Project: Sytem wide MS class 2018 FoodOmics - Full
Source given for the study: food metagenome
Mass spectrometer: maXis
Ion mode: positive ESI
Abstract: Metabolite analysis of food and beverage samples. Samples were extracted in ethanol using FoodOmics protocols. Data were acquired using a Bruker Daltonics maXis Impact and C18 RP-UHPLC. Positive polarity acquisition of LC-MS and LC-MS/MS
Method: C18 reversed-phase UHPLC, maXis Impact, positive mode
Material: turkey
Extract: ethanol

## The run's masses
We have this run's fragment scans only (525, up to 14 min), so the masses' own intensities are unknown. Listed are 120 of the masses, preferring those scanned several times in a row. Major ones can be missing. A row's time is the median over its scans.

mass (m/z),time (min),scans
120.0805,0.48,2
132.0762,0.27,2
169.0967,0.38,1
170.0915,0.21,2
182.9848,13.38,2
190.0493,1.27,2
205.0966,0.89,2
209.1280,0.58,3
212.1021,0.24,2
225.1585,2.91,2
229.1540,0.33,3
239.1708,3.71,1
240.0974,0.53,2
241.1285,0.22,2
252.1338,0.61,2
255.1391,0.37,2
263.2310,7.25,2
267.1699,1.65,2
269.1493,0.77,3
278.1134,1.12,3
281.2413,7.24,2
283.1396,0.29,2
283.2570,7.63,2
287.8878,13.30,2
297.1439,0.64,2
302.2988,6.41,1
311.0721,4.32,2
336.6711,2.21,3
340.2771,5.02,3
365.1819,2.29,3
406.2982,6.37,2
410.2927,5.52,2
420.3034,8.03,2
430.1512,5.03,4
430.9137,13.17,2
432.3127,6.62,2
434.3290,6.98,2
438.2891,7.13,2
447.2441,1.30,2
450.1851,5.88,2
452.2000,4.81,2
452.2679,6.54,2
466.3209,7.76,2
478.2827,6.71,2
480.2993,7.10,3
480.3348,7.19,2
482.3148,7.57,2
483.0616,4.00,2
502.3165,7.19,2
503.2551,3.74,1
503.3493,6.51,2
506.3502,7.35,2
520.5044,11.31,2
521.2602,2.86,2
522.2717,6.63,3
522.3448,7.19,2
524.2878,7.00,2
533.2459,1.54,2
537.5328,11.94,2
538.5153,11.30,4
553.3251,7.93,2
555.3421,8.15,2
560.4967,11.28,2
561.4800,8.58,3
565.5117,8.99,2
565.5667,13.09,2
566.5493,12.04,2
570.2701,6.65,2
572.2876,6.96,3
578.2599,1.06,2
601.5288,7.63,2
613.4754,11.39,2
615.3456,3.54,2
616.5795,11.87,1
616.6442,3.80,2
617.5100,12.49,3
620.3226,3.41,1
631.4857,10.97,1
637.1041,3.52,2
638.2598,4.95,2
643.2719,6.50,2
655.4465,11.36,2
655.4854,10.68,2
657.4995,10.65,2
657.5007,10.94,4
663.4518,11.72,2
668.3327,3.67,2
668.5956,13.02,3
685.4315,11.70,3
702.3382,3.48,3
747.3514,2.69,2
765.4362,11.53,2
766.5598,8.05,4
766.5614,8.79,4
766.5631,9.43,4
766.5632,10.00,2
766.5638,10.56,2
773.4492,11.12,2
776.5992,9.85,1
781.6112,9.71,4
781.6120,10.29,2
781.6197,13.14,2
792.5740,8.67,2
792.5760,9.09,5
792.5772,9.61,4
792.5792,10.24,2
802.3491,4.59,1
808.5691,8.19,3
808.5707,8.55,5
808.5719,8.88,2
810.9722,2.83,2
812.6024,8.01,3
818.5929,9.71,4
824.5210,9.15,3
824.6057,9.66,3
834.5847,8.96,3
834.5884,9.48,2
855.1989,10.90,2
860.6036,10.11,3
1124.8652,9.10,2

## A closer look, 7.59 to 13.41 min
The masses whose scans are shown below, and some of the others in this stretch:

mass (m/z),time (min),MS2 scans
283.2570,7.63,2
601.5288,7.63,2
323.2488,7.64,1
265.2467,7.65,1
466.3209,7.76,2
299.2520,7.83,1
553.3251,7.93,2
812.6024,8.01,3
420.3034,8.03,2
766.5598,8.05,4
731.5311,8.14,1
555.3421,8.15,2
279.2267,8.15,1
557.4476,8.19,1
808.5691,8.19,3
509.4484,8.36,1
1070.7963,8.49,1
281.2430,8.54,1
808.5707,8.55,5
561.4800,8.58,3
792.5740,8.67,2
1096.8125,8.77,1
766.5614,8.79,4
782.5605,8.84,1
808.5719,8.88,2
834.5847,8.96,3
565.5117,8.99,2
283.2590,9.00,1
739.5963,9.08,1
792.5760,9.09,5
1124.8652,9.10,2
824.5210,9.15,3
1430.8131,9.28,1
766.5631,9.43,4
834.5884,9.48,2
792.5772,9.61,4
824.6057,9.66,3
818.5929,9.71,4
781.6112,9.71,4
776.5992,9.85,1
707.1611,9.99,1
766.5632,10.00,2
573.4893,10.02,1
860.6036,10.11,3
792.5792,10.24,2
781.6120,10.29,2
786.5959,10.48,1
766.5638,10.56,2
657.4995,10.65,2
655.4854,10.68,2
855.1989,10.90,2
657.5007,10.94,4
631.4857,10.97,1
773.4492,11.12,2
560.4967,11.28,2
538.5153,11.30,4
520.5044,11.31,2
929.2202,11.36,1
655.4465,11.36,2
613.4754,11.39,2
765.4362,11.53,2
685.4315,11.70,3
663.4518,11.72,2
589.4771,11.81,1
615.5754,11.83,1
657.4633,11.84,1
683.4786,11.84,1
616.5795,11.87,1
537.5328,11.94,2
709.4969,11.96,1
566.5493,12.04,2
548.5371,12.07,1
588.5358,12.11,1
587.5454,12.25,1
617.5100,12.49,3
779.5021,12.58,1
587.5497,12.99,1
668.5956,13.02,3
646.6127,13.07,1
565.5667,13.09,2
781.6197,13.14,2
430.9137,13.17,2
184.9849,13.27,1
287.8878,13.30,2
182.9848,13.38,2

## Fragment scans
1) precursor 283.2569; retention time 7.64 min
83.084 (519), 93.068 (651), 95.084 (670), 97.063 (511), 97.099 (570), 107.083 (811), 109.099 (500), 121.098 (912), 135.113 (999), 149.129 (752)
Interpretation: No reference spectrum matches. No confident formula. By mass alone: 83.084 C6H11+.

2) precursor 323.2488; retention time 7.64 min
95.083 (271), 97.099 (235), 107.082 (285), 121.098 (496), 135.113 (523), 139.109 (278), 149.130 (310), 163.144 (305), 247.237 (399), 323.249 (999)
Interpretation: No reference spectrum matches. No confident formula.

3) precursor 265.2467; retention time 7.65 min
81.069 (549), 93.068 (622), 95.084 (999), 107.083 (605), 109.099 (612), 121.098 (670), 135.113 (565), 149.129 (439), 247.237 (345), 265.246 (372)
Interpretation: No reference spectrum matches. No confident formula. Mass differences fit H2O to 247.237. By mass alone: 135.113 C5H15N2O2+.

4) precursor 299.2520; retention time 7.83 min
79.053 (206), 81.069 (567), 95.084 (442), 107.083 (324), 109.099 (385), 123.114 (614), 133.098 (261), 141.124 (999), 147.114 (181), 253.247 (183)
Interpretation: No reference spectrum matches. No confident formula. Mass differences fit CH2O2 to 253.247. By mass alone: 81.069 C6H9+.

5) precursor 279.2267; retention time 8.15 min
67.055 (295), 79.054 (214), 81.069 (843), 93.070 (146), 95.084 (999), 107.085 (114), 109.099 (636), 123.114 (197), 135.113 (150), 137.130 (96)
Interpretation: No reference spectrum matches. No confident formula. By mass alone: 135.113 C5H15N2O2+, 79.054 C6H7+, 67.055 C5H7+.

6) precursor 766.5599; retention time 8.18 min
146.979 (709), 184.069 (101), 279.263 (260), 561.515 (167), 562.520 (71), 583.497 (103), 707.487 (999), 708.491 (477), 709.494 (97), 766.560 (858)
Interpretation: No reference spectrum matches. No confident formula. Mass differences fit C3H9N to 707.487.

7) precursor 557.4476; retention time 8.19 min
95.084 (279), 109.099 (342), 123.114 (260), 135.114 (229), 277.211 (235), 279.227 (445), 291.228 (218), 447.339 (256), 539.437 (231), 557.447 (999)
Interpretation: The ion at 279.227 would be the monomer if this is a proton-bound dimer. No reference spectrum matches. No confident formula. Mass differences fit H2O to 539.437.

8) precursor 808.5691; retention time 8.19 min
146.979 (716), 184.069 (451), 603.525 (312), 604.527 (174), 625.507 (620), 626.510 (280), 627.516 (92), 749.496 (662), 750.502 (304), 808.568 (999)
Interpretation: Tentative composition C42H83NO11P+. Confidence 0.70. Likely class: Glycerophospholipids. This scan alone may not settle the call.
Annotated peaks:
  808.568: C42H83NO11P+ precursor
  749.496: C39H74O11P+ (C3H9N lost)
Ranked candidates for C42H82NO11P [M+H]+:
  CCCCCCCCCCCCCCCC(=O)OCC(COP(=O)([O-])OCC[N+](C)(C)C)OC(=O)CCCCCCCC1OOC(CCCCCCCC)O1 (0.28)
  something else (0.72)

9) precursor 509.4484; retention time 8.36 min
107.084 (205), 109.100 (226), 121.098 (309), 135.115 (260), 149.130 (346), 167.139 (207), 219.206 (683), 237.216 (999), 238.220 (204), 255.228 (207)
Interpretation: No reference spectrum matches. No confident formula.

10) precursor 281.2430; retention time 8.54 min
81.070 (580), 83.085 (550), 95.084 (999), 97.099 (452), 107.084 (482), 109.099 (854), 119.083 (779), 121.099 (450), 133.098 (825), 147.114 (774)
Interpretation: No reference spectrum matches. No confident formula. By mass alone: 81.070 C6H9+.

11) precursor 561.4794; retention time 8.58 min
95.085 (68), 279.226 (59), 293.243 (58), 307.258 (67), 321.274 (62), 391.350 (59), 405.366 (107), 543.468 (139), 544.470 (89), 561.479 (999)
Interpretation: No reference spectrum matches. No confident formula. Mass differences fit H2O to 543.468. By mass alone: 95.085 C7H11+.

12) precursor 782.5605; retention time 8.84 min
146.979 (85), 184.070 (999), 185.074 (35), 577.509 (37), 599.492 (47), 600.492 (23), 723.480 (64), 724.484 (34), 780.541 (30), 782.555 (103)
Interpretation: Tentative composition C42H82NNaO8P+. Confidence 0.64. Likely class: Glycerophospholipids.

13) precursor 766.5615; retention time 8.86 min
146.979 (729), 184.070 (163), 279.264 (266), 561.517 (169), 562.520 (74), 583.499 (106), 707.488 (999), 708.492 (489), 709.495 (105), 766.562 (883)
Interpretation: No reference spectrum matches. No confident formula. Mass differences fit C3H9N to 707.488.

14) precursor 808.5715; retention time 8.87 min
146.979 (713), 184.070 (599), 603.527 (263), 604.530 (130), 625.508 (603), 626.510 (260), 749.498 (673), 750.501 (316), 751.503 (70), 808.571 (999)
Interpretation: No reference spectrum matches. No confident formula. Mass differences fit C3H9N to 749.498.

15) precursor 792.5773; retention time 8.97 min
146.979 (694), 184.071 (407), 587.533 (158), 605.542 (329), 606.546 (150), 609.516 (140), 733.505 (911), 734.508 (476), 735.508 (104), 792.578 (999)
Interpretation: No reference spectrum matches. No confident formula. Mass differences fit C3H9N to 733.505.

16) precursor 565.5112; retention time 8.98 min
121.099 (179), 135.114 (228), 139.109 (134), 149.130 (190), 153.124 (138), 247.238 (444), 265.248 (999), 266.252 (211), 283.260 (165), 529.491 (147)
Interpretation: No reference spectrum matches. No confident formula. Mass differences fit 2 H2O to 529.491.

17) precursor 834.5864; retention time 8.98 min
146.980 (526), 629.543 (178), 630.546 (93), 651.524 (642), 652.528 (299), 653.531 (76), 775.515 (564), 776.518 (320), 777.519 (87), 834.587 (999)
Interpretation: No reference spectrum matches. No confident formula. Mass differences fit C3H9N to 775.515.

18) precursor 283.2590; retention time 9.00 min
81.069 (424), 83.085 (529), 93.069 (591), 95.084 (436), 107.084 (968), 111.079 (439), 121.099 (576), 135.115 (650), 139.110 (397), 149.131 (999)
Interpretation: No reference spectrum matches. No confident formula. By mass alone: 83.085 C6H11+, 81.069 C6H9+.

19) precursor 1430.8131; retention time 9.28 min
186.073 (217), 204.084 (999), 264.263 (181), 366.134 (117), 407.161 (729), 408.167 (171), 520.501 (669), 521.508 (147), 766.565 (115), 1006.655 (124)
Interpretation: Tentative composition C71H120N3O26+.

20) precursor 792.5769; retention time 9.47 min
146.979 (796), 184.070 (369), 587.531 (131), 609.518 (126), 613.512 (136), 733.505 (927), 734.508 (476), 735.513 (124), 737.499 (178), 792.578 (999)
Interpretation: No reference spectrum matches. No confident formula. Mass differences fit C3H9N to 733.505.

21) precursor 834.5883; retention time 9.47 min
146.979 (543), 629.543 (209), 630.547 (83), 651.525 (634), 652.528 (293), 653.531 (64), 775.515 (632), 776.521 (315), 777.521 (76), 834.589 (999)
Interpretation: Likely formula C44H83NO13 ([M+H]+, ion C44H84NO13+). This scan alone may not settle the call. Confidence 0.75.
Annotated peaks:
  775.515: C41H75O13+ (C3H9N lost)
  146.979: C3HNO6+•

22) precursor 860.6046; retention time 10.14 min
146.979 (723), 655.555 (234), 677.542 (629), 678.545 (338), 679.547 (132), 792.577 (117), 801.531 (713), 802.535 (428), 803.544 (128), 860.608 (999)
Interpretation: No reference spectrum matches. No confident formula. Mass differences fit C3H9N to 801.531.

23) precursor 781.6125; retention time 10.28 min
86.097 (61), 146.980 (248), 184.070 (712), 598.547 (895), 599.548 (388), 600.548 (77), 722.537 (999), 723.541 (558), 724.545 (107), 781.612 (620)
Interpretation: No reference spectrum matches. No confident formula. Mass differences fit C3H9N to 722.537. By mass alone: 86.097 C5H12N+.

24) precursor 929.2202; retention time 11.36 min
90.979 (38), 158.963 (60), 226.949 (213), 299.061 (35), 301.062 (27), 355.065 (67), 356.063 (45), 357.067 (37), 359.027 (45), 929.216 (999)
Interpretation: Reads as siloxane background ion. This scan alone may not settle the call. Confidence 0.93.

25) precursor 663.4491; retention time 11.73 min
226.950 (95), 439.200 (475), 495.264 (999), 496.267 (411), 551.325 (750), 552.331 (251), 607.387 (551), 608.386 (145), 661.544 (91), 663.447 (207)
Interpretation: C42H63O4P, seen as [M+H]+. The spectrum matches Tris(2,4-di-tert-butylphenyl)phosphate, CC(C)(C)c1ccc(OP(=O)(Oc2ccc(C(C)(C)C)cc2C(C)(C)C)Oc2ccc(C(C)(C)C)cc2C(C)(C)C)c(C(C)(C)C)c1 (MSI level 2). Compound class: Organic acids and derivatives > Organic phosphoric acids and derivatives.
Annotated peaks:
  663.447: C42H64O4P+ precursor
  551.325: C34H48O4P+
  495.264: C30H40O4P+

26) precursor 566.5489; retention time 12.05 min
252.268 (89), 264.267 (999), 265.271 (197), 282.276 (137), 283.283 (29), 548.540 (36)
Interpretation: [M+H]+ of Cer 18:1;O2/18:0, C36H71NO3 (rule-based lipid annotation). Double-bond positions are not determined.
Annotated peaks:
  264.267: C18H34N+
  252.268: C17H34N+

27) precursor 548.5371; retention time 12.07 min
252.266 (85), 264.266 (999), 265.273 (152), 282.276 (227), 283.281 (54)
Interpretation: Appears at about the same time as scan 26, and the two masses fit one molecule, C36H71NO3, as [M+H]+ there and [M+H-H2O]+ here. The fragments point to ceramide: Cer 18:1;O2/18:0, C36H71NO3, [M+H-H2O]+.

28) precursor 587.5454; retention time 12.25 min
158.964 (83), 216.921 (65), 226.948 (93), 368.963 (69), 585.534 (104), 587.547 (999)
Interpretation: Reads as inorganic or metal-containing ion. Confidence 0.65.

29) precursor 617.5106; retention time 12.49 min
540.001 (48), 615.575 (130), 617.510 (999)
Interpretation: Reads as inorganic or metal-containing ion. This scan alone may not settle the call. Confidence 0.78.

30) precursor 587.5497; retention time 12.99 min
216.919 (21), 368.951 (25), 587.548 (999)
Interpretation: Reads as inorganic or metal-containing ion. This scan alone may not settle the call. Confidence 0.78.

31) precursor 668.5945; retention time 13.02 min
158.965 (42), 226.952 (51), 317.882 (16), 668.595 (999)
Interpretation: Composition C42H79NNaO3+; not identified further. Another ion of the same compound would help confirm this.

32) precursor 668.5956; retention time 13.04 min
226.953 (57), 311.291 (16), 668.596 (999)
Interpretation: Composition C42H79NNaO3+; not identified further. Another ion of the same compound would help confirm this.

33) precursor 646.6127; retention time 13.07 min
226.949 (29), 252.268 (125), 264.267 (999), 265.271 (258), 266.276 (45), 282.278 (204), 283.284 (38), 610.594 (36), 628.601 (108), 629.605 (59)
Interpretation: Level 3: Cer 18:1;O2/24:2 | C42H79NO3 | [M+H]+. Double-bond positions are not determined.
Annotated peaks:
  628.601: C42H78NO2+ (H2O lost)
  282.278: C18H36NO+
  264.267: C18H34N+
  252.268: C17H34N+

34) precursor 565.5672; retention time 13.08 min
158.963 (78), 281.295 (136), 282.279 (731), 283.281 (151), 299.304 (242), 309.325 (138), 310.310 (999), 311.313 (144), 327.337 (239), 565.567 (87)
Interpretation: Likely N-[2-(hexadecanoylamino)ethyl]octadecanamide, CCCCCCCCCCCCCCCCCC(=O)NCCNC(=O)CCCCCCCCCCCCCCC or a close isomer (C36H72N2O2, [M+H]+). Confidence 0.73. Likely class: Fatty Acyls.
Annotated peaks:
  565.567: C36H73N2O2+ precursor
  327.337: C20H43N2O+
  310.310: C20H40NO+
  309.325: C20H41N2+
  299.304: C18H39N2O+
  282.279: C18H36NO+
  281.295: C18H37N2+

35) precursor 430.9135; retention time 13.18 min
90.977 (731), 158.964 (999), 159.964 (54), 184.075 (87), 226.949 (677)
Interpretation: Reads as salt cluster ion. Confidence 0.80.

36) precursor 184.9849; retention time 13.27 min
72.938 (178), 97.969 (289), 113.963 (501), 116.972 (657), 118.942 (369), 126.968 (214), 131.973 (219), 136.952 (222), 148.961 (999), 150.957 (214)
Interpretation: Reads as inorganic or metal-containing ion. Confidence 0.80.

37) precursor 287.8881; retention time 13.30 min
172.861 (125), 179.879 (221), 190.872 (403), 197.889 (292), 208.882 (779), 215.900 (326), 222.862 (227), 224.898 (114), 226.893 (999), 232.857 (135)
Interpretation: Reads as inorganic or metal-containing ion. Confidence 0.80.

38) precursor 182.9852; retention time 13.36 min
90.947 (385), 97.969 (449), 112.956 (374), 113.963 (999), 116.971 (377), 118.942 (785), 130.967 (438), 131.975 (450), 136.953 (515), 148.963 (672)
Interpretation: Reads as inorganic or metal-containing ion. Confidence 0.80.

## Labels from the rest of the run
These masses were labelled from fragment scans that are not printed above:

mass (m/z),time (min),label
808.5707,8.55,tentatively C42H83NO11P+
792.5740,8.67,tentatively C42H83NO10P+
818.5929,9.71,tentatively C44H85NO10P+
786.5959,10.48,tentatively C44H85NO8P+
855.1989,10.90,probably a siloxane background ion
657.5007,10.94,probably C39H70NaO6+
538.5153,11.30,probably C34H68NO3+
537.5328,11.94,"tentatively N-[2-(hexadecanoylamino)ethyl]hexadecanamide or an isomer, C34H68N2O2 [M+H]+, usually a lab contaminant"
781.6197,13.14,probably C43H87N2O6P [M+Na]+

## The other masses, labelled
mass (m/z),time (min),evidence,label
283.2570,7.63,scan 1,unassigned
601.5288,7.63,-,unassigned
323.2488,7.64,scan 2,unassigned
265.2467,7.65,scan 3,unassigned
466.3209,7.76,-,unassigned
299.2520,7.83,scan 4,unassigned
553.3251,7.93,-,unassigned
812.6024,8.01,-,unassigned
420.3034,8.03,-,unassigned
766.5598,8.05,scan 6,unassigned
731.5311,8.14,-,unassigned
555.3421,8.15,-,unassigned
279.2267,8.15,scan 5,unassigned
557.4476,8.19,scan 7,unassigned
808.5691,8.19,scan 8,tentatively C42H83NO11P+
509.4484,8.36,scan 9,unassigned
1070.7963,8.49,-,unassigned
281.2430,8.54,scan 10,unassigned
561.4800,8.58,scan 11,unassigned
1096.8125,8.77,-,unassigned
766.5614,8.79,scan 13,unassigned
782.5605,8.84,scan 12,tentatively C42H82NNaO8P+
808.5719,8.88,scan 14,unassigned
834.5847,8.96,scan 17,unassigned
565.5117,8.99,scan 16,unassigned
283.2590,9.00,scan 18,unassigned
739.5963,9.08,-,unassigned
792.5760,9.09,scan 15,unassigned
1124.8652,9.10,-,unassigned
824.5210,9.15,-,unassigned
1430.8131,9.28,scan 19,tentatively C71H120N3O26+
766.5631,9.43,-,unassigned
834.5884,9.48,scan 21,probably C44H83NO13 [M+H]+
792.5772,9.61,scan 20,unassigned
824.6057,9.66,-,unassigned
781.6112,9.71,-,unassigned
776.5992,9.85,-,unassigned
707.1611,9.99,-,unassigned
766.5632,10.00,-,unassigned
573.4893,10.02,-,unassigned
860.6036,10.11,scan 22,unassigned
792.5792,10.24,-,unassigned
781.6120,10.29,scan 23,unassigned
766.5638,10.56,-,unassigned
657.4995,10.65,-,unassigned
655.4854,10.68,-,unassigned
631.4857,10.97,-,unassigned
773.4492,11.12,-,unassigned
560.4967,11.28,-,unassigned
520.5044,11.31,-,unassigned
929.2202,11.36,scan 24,probably a siloxane background ion
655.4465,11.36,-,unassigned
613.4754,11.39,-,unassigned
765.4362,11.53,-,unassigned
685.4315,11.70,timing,"probably [M+Na]+ of the molecule that gives 663.4518 (putatively Tris(2,4-di-tert-butylphenyl)phosphate), usually a lab contaminant"
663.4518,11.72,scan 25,"putatively Tris(2,4-di-tert-butylphenyl)phosphate, C42H63O4P [M+H]+, usually a lab contaminant"
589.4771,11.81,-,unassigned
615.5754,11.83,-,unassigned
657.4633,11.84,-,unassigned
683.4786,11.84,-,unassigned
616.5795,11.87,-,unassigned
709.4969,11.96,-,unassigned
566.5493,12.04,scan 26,"Cer 18:1;O2/18:0, C36H71NO3 [M+H]+"
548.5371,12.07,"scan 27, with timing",probably [M+H-H2O]+ of the molecule that gives 566.5493 (Cer 18:1;O2/18:0)
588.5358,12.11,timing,probably [M+Na]+ of the molecule that gives 566.5493 (Cer 18:1;O2/18:0)
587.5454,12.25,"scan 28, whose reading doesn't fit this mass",unassigned
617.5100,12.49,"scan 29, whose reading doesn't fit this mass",unassigned
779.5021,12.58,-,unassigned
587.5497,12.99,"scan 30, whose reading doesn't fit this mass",unassigned
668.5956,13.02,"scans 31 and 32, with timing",probably [M+Na]+ of the molecule that gives 646.6127 (Cer 18:1;O2/24:2)
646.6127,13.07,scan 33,"Cer 18:1;O2/24:2, C42H79NO3 [M+H]+"
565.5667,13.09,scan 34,"likely N-[2-(hexadecanoylamino)ethyl]octadecanamide or an isomer, C36H72N2O2 [M+H]+, usually a lab contaminant"
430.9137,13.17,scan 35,probably a salt cluster ion
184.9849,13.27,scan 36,probably an inorganic or metal-containing ion
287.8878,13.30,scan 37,probably an inorganic or metal-containing ion
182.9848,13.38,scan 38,probably an inorganic or metal-containing ion

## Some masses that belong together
- At 11.72 min, 2 masses probably come from one molecule, putatively Tris(2,4-di-tert-butylphenyl)phosphate (C42H63O4P), usually a lab contaminant: 663.4518 [M+H]+ and 685.4315 [M+Na]+.
- At 12.04 min, 3 masses probably come from one molecule, Cer 18:1;O2/18:0 (C36H71NO3): 566.5493 [M+H]+, 588.5358 [M+Na]+ and 548.5371 [M+H-H2O]+.
- At 13.07 min, 2 masses probably come from one molecule, Cer 18:1;O2/24:2 (C42H79NO3): 646.6127 [M+H]+ and 668.5956 [M+Na]+.